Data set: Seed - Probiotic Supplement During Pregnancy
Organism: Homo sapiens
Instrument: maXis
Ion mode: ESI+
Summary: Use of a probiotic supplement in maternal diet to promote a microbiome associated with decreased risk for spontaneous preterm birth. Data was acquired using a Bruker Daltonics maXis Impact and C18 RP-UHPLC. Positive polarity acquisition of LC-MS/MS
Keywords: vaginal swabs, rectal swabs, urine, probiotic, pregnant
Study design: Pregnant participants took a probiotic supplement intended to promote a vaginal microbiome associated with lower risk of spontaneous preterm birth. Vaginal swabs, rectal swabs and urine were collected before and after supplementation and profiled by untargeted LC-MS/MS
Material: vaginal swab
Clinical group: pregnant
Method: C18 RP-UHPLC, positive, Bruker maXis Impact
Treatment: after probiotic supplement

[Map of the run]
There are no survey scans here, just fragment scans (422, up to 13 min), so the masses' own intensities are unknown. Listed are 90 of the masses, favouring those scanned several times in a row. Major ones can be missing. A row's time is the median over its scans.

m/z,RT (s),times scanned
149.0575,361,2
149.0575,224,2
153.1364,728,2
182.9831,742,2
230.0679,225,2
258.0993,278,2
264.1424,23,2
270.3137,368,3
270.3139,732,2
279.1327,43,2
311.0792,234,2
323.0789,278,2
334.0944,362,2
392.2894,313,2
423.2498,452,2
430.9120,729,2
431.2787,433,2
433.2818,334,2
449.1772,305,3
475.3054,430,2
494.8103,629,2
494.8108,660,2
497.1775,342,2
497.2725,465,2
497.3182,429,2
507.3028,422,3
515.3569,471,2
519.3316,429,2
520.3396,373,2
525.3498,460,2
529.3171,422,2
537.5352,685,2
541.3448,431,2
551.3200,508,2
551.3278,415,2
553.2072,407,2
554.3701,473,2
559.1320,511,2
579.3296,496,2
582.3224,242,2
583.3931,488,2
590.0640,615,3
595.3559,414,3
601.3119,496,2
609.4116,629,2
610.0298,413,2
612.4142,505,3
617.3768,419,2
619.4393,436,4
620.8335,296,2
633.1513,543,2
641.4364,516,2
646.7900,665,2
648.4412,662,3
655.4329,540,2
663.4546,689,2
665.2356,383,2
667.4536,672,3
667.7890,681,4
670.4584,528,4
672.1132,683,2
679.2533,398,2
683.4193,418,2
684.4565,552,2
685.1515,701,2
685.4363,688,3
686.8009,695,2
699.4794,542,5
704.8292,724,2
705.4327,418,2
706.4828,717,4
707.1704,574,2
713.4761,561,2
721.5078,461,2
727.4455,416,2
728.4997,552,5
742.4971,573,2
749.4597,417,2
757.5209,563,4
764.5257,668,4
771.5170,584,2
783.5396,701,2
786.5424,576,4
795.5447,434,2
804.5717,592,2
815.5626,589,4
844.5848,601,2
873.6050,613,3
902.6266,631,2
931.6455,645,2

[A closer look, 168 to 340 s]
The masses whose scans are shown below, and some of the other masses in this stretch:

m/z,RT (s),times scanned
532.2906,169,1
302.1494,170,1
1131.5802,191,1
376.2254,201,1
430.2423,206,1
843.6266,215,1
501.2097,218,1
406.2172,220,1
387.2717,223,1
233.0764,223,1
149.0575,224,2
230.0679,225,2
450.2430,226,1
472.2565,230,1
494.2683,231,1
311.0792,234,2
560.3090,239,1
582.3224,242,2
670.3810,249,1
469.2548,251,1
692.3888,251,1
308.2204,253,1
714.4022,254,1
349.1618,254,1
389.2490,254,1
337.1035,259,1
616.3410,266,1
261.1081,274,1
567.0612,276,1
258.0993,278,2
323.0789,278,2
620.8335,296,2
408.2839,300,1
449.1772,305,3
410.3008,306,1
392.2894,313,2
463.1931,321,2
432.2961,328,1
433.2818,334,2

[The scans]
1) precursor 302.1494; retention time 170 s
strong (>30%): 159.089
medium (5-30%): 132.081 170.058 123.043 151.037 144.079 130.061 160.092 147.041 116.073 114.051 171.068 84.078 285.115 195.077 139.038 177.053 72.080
Likely trp-pro, NC(Cc1c[nH]c2ccccc12)C(=O)N1CCCC1C(=O)O or a close isomer (C16H19N3O3, [M+H]+). Likely class: Carboxylic acids and derivatives.
Peak formulas, by exact mass: m/z 195.077 C9H11N2O3+; m/z 139.038 C7H7O3+; m/z 132.081 C9H10N+; m/z 130.061 C4H8N3O2+; m/z 72.080 C4H10N+

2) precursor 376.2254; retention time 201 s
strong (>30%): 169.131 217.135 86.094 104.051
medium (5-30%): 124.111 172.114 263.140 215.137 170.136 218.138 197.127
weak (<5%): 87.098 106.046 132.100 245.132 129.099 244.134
Ion formula C17H34N3O4S+; adduct and structure open.
Peak formulas, by exact mass: m/z 263.140 C11H23N2O3S+; m/z 217.135 C10H21N2OS+; m/z 215.137 C10H19N2O3+; m/z 197.127 C10H17N2O2+; m/z 172.114 C12H14N+; m/z 124.111 C8H14N+; m/z 104.051 C7H6N+

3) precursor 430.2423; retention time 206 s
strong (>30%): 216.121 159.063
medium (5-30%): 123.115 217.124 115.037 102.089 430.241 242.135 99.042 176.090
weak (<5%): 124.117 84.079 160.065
Tentative composition C21H36NO8+. This scan alone may not settle the call. Much of the strong signal is not assigned to this ion.

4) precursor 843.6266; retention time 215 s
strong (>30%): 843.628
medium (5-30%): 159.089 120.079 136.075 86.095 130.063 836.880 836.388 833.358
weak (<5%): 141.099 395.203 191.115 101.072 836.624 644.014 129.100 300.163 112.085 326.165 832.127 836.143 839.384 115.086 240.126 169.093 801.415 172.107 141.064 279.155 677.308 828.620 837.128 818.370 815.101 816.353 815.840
By mass alone: 115.086 C5H11N2O+, 101.072 C4H9N2O+, 86.095 C5H12N+.

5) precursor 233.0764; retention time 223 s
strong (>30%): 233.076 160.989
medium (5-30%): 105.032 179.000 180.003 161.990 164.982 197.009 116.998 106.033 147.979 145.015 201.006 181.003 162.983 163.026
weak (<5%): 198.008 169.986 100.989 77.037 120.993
Ion formula C11H14NaO4+; adduct and structure open. Much of the strong signal is not assigned to this ion.

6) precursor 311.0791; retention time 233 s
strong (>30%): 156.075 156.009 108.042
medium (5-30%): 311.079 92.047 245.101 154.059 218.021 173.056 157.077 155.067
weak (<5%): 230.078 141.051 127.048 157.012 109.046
Ion formula C12H15N4O4S+; adduct and structure open. This scan alone may not settle the call.
Peak formulas, by exact mass: m/z 311.079 C12H15N4O4S+ precursor; m/z 245.101 C12H13N4O2+ (H2O2S lost); m/z 173.056 C6H9N2O4+

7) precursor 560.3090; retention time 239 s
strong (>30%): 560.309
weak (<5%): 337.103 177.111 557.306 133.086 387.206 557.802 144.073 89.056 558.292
Tentative composition C27H46NO11+. This scan alone may not settle the call.
Peak formulas, by exact mass: m/z 560.309 C27H46NO11+ precursor; m/z 387.206 C19H31O8+; m/z 177.111 C8H17O4+; m/z 133.086 C6H13O3+

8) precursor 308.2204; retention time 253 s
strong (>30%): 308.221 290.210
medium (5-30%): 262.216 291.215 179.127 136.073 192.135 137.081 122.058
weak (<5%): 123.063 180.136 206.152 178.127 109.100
Likely formula C18H29NO3 ([M+H]+, ion C18H30NO3+). This scan alone may not settle the call.
Peak formulas, by exact mass: m/z 308.221 C18H30NO3+ precursor; m/z 290.210 C18H28NO2+ (H2O lost); m/z 262.216 C17H28NO+ (CH2O2 lost)

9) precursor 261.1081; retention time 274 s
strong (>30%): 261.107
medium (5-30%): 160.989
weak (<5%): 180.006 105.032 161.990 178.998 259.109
Likely calcium adduct ion: CaC10H23NO2S+.

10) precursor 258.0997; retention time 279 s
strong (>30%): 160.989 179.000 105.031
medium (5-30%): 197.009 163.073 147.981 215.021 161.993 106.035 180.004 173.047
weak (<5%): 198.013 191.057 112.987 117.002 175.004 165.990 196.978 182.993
Likely metal adduct ion.

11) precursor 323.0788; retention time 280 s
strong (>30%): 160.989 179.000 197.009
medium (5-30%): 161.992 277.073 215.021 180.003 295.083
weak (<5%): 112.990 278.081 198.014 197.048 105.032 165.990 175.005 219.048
Likely metal adduct ion.

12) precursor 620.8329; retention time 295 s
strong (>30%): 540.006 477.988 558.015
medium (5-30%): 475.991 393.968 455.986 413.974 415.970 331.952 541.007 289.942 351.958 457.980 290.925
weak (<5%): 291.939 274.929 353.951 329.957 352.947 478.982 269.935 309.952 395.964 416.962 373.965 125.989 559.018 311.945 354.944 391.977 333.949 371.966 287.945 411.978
Likely inorganic or metal-containing ion.

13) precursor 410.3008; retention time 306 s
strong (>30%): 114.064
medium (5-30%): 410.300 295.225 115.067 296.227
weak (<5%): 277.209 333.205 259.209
Tentative composition C22H40N3O4+. Another ion of the same compound would help confirm this.

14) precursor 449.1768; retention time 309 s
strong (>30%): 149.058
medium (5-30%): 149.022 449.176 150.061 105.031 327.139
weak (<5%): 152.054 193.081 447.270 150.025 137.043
Tentative composition C21H30NaO9+. This scan alone may not settle the call.
Peak formulas, by exact mass: m/z 449.176 C21H30NaO9+ precursor; m/z 327.139 C14H24NaO7+; m/z 149.058 C7H10NaO2+; m/z 105.031 C5H6NaO+

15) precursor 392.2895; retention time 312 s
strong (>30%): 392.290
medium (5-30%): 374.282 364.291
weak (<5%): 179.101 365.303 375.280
Ion formula C22H38N3O3+; adduct and structure open. This scan alone may not settle the call.

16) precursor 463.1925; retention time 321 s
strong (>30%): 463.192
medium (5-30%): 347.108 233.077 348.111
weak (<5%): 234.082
Likely formula C22H32O9 ([M+Na]+, ion C22H32NaO9+).
Peak formulas, by exact mass: m/z 463.192 C22H32NaO9+ precursor; m/z 347.108 C16H20NaO7+; m/z 233.077 C11H14NaO4+

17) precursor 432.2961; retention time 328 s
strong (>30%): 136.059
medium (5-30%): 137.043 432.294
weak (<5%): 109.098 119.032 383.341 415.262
Likely formula C23H37N5O3 ([M+H]+, ion C23H38N5O3+). This scan alone may not settle the call.
Possible structures for C23H37N5O3 [M+H]+ (probability): O=C(O)CCCCCCCCCCCCCCCCC(=O)Nc1ncnc2nc[nH]c12 (in silico), p=0.10; 9-(6-aminopurin-9-yl)-8-oxooctadecanoic acid, CCCCCCCCCC(C(=O)CCCCCCC(=O)O)n1cnc2c(N)ncnc21, p=0.04; 10-(6-aminopurin-9-yl)-8-oxooctadecanoic acid, CCCCCCCCC(CC(=O)CCCCCCC(=O)O)n1cnc2c(N)ncnc21, p=0.03; none of these, p=0.83

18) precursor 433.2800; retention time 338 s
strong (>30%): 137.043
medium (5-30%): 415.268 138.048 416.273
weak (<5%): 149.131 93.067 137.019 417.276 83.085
Tentative composition C23H37N4O4+.
Peak formulas, by exact mass: m/z 415.268 C23H35N4O3+ (H2O lost)

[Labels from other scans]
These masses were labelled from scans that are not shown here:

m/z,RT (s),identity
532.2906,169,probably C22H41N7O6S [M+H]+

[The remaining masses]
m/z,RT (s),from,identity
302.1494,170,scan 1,"likely trp-pro or an isomer, C16H19N3O3 [M+H]+"
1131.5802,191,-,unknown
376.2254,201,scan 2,C17H34N3O4S+
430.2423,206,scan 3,tentatively C21H36NO8+ (the spectrum may be mixed)
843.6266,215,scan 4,unknown
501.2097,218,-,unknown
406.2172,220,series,"probably a PEG-type polymer or detergent, one of a series with steps of C2H4O"
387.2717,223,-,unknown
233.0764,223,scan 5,probably C11H14NaO4+ (the spectrum may be mixed)
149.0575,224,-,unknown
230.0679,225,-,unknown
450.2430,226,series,"probably a PEG-type polymer or detergent, one of a series with steps of C2H4O"
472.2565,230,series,"probably a PEG-type polymer or detergent, one of a series with steps of C2H4O"
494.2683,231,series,"probably a PEG-type polymer or detergent, one of a series with steps of C2H4O"
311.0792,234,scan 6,probably C12H15N4O4S+
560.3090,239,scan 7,"tentatively C27H46NO11+, in a PEG-type series, so probably a contaminant"
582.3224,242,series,"probably a PEG-type polymer or detergent, one of a series with steps of C2H4O"
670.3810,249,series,"probably a PEG-type polymer or detergent, one of a series with steps of C2H4O"
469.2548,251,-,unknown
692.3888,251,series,"probably a PEG-type polymer or detergent, one of a series with steps of C2H4O"
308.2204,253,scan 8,probably C18H29NO3 [M+H]+
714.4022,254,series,"probably a PEG-type polymer or detergent, one of a series with steps of C2H4O"
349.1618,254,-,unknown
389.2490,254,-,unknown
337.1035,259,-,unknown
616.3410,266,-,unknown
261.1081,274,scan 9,probably a calcium adduct ion
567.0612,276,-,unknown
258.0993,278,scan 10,probably a metal adduct ion
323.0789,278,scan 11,probably a metal adduct ion
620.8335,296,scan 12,probably an inorganic or metal-containing ion
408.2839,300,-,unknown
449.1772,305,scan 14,tentatively C21H30NaO9+
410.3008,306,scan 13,tentatively C22H40N3O4+
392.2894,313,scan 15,probably C22H38N3O3+
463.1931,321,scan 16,probably C22H32O9 [M+Na]+
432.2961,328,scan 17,probably C23H37N5O3 [M+H]+
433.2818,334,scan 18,tentatively C23H37N4O4+